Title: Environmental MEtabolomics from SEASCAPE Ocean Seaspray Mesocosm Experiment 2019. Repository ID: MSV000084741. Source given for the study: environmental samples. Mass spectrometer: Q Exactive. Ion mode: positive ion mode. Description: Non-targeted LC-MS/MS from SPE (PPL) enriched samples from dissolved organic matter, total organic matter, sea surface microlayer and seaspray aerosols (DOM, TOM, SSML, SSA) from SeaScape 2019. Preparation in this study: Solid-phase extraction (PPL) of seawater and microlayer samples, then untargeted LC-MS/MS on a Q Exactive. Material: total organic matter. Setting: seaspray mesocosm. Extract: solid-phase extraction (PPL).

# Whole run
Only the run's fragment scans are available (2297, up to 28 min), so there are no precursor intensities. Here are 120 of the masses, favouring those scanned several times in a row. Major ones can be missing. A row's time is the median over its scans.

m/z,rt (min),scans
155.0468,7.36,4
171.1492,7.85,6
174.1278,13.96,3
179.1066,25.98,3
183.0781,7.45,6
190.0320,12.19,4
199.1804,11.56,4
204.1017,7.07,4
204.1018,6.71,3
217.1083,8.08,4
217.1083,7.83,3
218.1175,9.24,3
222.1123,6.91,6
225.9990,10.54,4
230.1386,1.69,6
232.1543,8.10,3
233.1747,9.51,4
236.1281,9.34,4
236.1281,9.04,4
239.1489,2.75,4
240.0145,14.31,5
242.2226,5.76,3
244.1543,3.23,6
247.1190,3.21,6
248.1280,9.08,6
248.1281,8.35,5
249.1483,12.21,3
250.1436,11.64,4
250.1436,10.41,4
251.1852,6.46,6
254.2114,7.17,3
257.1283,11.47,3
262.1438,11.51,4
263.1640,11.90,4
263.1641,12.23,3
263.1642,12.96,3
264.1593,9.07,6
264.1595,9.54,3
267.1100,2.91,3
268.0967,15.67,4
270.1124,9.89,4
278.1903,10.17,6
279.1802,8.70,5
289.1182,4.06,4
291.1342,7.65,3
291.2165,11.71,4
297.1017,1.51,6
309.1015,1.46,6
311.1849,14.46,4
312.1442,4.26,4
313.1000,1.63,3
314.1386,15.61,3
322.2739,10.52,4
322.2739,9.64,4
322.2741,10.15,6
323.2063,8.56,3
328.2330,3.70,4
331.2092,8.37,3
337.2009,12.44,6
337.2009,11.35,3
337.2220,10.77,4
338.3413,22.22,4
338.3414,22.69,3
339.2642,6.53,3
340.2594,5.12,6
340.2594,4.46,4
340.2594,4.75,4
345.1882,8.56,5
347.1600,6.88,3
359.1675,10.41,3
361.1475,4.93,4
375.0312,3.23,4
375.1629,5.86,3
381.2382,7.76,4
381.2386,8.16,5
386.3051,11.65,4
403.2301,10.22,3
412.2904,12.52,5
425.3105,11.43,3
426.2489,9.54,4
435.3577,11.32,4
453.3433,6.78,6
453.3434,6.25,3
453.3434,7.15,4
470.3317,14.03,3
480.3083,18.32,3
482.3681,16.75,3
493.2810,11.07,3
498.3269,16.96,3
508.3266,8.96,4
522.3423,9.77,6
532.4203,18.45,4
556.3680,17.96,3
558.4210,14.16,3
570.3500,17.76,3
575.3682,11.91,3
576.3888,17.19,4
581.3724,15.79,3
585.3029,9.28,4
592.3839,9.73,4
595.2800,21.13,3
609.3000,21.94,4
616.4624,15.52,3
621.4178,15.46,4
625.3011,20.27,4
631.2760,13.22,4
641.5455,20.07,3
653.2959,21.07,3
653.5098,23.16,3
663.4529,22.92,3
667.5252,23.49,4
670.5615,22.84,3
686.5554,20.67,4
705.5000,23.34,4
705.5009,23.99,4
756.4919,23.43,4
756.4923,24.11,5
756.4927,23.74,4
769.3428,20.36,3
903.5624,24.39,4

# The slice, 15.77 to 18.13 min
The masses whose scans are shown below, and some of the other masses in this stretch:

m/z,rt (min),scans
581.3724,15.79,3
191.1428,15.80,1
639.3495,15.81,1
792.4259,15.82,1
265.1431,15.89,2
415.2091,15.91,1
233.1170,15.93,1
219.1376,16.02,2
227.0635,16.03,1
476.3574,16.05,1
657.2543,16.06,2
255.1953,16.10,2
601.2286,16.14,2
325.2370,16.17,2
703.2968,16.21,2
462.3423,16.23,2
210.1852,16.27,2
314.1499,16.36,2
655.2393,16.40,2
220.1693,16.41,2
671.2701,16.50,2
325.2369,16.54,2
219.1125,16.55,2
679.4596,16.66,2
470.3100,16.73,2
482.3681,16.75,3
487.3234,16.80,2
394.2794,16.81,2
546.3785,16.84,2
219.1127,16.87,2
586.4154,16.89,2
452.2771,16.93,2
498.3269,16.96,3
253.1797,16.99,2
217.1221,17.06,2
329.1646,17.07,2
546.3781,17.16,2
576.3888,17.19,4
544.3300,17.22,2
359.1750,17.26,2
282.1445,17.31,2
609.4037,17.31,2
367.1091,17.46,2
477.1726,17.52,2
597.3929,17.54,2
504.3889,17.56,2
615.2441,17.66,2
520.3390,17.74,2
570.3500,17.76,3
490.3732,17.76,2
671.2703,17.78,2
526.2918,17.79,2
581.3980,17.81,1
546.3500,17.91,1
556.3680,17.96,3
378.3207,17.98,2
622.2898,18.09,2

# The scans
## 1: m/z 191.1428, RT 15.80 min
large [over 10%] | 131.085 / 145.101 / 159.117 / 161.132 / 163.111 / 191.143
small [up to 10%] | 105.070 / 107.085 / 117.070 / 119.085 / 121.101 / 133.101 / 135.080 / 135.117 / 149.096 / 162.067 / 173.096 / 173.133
Ion formula C13H19O+; adduct and structure open.
Assigned peaks: 105.070 = C8H9+; 107.085 = C8H11+; 117.070 = C9H9+; 119.085 = C9H11+; 121.101 = C9H13+; 131.085 = C10H11+; 133.101 = C10H13+; 135.080 = C9H11O+; 135.117 = C10H15+; 145.101 = C11H13+; 149.096 = C10H13O+; 159.117 = C12H15+; 161.132 = C12H17+; 163.111 = C11H15O+; 173.133 = C13H17+; 191.143 = C13H19O+ precursor

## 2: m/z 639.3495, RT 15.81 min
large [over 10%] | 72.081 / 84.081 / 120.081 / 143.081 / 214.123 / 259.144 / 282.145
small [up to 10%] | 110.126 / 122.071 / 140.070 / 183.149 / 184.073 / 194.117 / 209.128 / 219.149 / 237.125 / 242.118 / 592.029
By mass alone: 143.081 C6H11N2O2+, 120.081 C8H10N+, 84.081 C5H10N+, 72.081 C4H10N+. Often a marker: 120.081 (phenylalanine immonium); isomers are possible. Tentative formulas, best first: C33H47N6O7+ 0.09. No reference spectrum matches.

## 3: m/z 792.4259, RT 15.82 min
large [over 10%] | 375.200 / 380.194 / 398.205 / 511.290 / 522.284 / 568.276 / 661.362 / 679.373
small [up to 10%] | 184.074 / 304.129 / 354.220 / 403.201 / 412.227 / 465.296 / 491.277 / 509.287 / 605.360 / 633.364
Ion C39H59N7NaO9+, likely [M+Na]+ of C39H59N7O9; structure open. This scan alone may not settle the call.
Assigned peaks: 354.220 = C24H29NNa+; 380.194 = C20H27N3NaO3+; 403.201 = C25H27N2O3+

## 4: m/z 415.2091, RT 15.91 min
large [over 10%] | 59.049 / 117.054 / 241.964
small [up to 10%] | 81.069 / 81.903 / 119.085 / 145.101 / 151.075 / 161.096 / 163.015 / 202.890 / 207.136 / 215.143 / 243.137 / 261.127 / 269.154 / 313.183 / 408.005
Best ion formula, uncertain: C22H32NaO6+.
Assigned peaks: 59.049 = C3H7O+; 81.069 = C6H9+; 117.054 = C5H9O3+; 119.085 = C9H11+; 145.101 = C11H13+; 151.075 = C9H11O2+; 161.096 = C11H13O+; 207.136 = C11H20NaO2+; 215.143 = C15H19O+; 243.137 = C16H19O2+; 261.127 = C19H17O+; 269.154 = C18H21O2+

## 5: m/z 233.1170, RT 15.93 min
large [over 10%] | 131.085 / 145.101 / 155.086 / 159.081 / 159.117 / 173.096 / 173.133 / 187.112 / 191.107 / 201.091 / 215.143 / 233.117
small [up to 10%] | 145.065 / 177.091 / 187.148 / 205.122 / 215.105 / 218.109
Ion formula C14H17O3+; adduct and structure open.
Assigned peaks: 131.085 = C10H11+; 145.065 = C10H9O+; 145.101 = C11H13+; 155.086 = C12H11+; 159.081 = C11H11O+; 159.117 = C12H15+; 173.096 = C12H13O+; 177.091 = C11H13O2+; 187.112 = C13H15O+; 191.107 = C12H15O2+; 201.091 = C13H13O2+; 205.122 = C13H17O2+; 233.117 = C14H17O3+ precursor

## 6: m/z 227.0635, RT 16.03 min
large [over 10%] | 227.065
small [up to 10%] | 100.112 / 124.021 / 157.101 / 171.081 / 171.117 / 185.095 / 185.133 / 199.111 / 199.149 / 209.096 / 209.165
No confident formula. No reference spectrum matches.

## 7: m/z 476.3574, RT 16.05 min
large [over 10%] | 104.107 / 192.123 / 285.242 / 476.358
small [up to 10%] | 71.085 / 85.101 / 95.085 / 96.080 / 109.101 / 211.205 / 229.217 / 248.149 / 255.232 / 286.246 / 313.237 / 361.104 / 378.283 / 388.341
Best ion formula, uncertain: C25H50NO7+.
Chance of each structure for C25H49NO7 [M+H]+: CCCCCCCCCCCCCC(=O)OCC(O)COCC(OCC[N+](C)(C)C)C(=O)[O-] (in silico) 0.15; something else 0.85
Assigned peaks: 71.085 = C5H11+; 85.101 = C6H13+; 95.085 = C7H11+; 96.080 = C6H10N+; 104.107 = C5H14NO+; 109.101 = C8H13+; 192.123 = C8H18NO4+; 211.205 = C14H27O+; 248.149 = C11H22NO5+; 255.232 = C16H31O2+; 285.242 = C17H33O3+; 313.237 = C18H33O4+; 388.341 = C22H46NO4+; 476.358 = C25H50NO7+ precursor

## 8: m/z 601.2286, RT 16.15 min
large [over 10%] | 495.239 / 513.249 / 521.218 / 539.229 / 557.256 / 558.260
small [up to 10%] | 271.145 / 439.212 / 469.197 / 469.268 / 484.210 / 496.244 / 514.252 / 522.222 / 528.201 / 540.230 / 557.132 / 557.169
Best ion formula, uncertain: C32H33N4O8+. This scan alone may not settle the call. Some main peaks are unassigned, so the spectrum may be mixed.

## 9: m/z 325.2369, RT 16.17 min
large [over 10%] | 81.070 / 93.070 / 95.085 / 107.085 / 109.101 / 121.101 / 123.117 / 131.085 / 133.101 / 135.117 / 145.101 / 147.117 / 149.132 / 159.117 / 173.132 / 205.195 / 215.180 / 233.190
Probably MG 16:3, C19H32O4, as [M+H]+.
Assigned peaks: 81.070 = C6H9+; 93.070 = C7H9+; 95.085 = C7H11+; 107.085 = C8H11+; 109.101 = C8H13+; 121.101 = C9H13+; 123.117 = C9H15+; 131.085 = C10H11+; 133.101 = C10H13+; 135.117 = C10H15+; 145.101 = C11H13+; 147.117 = C11H15+; 149.132 = C11H17+; 159.117 = C12H15+; 173.132 = C13H17+; 205.195 = C15H25+; 215.180 = C16H23+; 233.190 = C16H25O+

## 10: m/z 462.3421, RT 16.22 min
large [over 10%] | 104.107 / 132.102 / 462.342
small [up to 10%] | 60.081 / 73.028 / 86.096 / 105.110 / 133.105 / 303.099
[M+H]+ of C24H47NO7; a weak lead is LDGCC 14:0, CCCCCCCCCCCCCC(=O)OCC(O)COC(OCC[N+](C)(C)C)C(=O)[O-] or something close to it.
Assigned peaks: 104.107 = C5H14NO+; 132.102 = C6H14NO2+; 462.342 = C24H48NO7+ precursor

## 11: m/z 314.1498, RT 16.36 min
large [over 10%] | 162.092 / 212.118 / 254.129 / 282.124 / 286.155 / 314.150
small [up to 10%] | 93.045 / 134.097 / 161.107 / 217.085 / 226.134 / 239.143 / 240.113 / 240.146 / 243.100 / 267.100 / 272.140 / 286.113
Ion C17H20N3O3+, likely [M+H]+ of C17H19N3O3; structure open.
Assigned peaks: 93.045 = C5H5N2+; 134.097 = C9H12N+; 161.107 = C10H13N2+; 162.092 = C10H12NO+; 212.118 = C13H14N3+; 217.085 = C13H13O3+; 226.134 = C14H16N3+; 240.113 = C14H14N3O+; 254.129 = C15H16N3O+; 272.140 = C15H18N3O2+; 282.124 = C16H16N3O2+; 286.155 = C16H20N3O2+; 314.150 = C17H20N3O3+ precursor

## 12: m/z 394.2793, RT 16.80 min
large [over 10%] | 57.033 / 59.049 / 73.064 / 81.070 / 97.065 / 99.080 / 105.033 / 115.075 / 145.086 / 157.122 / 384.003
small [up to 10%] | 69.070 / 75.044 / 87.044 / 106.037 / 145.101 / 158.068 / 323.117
Ion C19H40NO7+, likely [M+NH4]+ of C19H36O7; structure open.
Assigned peaks: 57.033 = C3H5O+; 59.049 = C3H7O+; 69.070 = C5H9+; 73.064 = C4H9O+; 75.044 = C3H7O2+; 81.070 = C6H9+; 87.044 = C4H7O2+; 97.065 = C6H9O+; 99.080 = C6H11O+; 105.033 = C7H5O+; 115.075 = C6H11O2+; 145.086 = C7H13O3+; 145.101 = C11H13+; 157.122 = C9H17O2+

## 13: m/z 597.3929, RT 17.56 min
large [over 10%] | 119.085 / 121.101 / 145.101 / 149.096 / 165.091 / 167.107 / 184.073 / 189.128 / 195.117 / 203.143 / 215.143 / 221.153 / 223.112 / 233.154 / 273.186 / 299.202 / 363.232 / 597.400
Best ion formula, uncertain: C40H53O4+. Likely class: Prenol lipids.
Assigned peaks: 119.085 = C9H11+; 121.101 = C9H13+; 145.101 = C11H13+; 149.096 = C10H13O+; 165.091 = C10H13O2+; 167.107 = C10H15O2+; 189.128 = C13H17O+; 195.117 = C15H15+; 203.143 = C14H19O+; 215.143 = C15H19O+; 221.153 = C14H21O2+; 223.112 = C16H15O+; 233.154 = C15H21O2+; 363.232 = C25H31O2+; 597.400 = C40H53O4+ precursor

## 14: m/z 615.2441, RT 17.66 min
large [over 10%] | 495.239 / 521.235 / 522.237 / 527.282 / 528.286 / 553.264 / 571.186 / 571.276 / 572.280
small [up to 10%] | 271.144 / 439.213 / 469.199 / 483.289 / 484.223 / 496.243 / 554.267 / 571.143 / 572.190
Ion formula C33H35N4O8+; adduct and structure open. This scan alone may not settle the call. Some main peaks are unassigned, so the spectrum may be mixed.

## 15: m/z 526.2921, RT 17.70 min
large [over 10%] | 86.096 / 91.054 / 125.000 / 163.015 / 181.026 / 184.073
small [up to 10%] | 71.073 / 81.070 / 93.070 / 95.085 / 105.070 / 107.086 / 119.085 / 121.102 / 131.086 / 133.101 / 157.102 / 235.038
Best ion formula, uncertain: C27H45NO7P+.
Assigned peaks: 81.070 = C6H9+; 86.096 = C5H12N+; 91.054 = C7H7+; 93.070 = C7H9+; 95.085 = C7H11+; 105.070 = C8H9+; 107.086 = C8H11+; 119.085 = C9H11+; 121.102 = C9H13+; 125.000 = C2H6O4P+; 131.086 = C10H11+; 133.101 = C10H13+; 163.015 = C5H8O4P+; 181.026 = C5H10O5P+; 184.073 = C5H15NO4P+

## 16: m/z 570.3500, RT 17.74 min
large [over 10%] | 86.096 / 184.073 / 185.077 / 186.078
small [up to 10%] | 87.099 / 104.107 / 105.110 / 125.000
By mass alone: 104.107 C5H14NO+, 86.096 C5H12N+. No confident formula. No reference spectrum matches.

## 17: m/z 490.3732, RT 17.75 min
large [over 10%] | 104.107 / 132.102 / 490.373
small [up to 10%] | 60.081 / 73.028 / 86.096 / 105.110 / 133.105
[M+H]+ of C26H51NO7; probably LDGCC 16:0, CCCCCCCCCCCCCCCC(=O)OCC(O)COC(OCC[N+](C)(C)C)C(=O)[O-] or a near isomer.
Assigned peaks: 104.107 = C5H14NO+; 132.102 = C6H14NO2+; 490.373 = C26H52NO7+ precursor

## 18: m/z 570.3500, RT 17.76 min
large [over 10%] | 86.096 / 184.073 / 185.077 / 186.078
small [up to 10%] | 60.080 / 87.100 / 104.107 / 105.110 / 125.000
By mass alone: 104.107 C5H14NO+, 86.096 C5H12N+. No confident formula. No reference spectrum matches.

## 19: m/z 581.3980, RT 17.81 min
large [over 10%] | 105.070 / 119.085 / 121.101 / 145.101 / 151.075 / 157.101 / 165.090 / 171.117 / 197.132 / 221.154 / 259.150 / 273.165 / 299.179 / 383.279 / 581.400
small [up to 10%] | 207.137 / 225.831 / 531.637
Best ion formula, uncertain: C40H53O3+. Likely class: Prenol lipids.
Assigned peaks: 105.070 = C8H9+; 119.085 = C9H11+; 121.101 = C9H13+; 145.101 = C11H13+; 151.075 = C9H11O2+; 157.101 = C12H13+; 165.090 = C10H13O2+; 171.117 = C13H15+; 197.132 = C15H17+; 207.137 = C13H19O2+; 221.154 = C14H21O2+; 299.179 = C23H23+; 581.400 = C40H53O3+ precursor

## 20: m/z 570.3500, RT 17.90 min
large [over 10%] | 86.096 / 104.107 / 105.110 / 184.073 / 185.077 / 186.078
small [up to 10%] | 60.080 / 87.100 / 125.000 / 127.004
By mass alone: 104.107 C5H14NO+, 86.096 C5H12N+. Often a marker: 104.107 (choline); isomers are possible. No confident formula. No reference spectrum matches.

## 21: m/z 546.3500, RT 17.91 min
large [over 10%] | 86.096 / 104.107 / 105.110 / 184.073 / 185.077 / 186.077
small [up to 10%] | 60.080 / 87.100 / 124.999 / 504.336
By mass alone: 104.107 C5H14NO+, 86.096 C5H12N+. Often a marker: 104.107 (choline); isomers are possible. No confident formula. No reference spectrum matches.

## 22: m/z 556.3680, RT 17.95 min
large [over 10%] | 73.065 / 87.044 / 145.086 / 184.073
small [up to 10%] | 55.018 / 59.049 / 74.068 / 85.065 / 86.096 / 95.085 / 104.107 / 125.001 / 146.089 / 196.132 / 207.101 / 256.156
Ion C26H54NO11+, likely [M+NH4]+ of C26H50O11; structure open.
Assigned peaks: 73.065 = C4H9O+; 87.044 = C4H7O2+; 145.086 = C7H13O3+

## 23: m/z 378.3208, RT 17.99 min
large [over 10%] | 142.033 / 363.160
Best ion formula, uncertain: C20H44NO5+. This scan alone may not settle the call.

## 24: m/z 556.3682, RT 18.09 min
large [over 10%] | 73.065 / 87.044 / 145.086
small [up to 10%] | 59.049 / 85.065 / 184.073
Ion C26H54NO11+, likely [M+NH4]+ of C26H50O11; structure open.
Assigned peaks: 73.065 = C4H9O+; 87.044 = C4H7O2+; 145.086 = C7H13O3+

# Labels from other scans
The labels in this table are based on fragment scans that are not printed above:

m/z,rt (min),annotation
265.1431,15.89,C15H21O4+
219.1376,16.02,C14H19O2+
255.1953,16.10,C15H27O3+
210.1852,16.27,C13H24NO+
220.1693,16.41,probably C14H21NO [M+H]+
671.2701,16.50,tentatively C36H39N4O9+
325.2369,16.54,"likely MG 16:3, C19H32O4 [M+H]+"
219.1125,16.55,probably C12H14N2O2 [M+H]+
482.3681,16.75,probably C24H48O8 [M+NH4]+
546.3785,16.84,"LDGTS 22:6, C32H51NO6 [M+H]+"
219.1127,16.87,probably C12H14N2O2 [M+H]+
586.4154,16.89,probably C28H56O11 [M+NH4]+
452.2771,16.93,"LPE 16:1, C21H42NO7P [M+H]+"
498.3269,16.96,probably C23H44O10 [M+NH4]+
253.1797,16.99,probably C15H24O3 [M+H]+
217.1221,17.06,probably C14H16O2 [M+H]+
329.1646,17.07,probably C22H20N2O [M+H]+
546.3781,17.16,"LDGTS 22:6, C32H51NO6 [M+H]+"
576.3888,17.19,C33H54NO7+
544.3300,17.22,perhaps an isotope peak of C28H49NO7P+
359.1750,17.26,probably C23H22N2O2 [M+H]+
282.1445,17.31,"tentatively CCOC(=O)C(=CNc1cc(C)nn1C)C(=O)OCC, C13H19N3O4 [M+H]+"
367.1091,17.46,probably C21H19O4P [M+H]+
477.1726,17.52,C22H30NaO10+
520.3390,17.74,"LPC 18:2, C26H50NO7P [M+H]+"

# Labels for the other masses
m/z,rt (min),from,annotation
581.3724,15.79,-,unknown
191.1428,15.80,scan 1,C13H19O+
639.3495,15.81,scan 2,unknown
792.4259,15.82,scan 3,probably C39H59N7O9 [M+Na]+
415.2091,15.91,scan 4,tentatively C22H32NaO6+
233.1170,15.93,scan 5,C14H17O3+
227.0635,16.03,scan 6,unknown
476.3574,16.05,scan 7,tentatively C25H50NO7+
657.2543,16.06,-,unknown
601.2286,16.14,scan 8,tentatively C32H33N4O8+ (the spectrum may be mixed)
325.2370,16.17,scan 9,"likely MG 16:3, C19H32O4 [M+H]+"
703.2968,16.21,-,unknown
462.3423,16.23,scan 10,"tentatively LDGCC 14:0 or an isomer, C24H47NO7 [M+H]+"
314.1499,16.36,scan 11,probably C17H19N3O3 [M+H]+
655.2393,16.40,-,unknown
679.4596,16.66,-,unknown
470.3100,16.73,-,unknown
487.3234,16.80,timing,probably [M+Na]+ of the molecule that gives 482.3681 (C24H48O8)
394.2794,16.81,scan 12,probably C19H36O7 [M+NH4]+
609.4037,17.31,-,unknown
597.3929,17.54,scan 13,tentatively C40H53O4+
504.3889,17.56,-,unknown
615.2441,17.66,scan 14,probably C33H35N4O8+ (the spectrum may be mixed)
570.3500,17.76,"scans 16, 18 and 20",unknown
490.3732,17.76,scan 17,"likely LDGCC 16:0 or an isomer, C26H51NO7 [M+H]+"
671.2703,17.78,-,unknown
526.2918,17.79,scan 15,tentatively C27H45NO7P+
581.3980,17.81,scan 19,tentatively C40H53O3+
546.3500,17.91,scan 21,unknown
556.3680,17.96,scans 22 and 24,probably C26H50O11 [M+NH4]+
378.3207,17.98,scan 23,tentatively C20H44NO5+
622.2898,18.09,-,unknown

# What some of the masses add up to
- At 16.75 min, 2 masses probably come from one molecule, C24H48O8: 482.3681 [M+NH4]+ and 487.3234 [M+Na]+.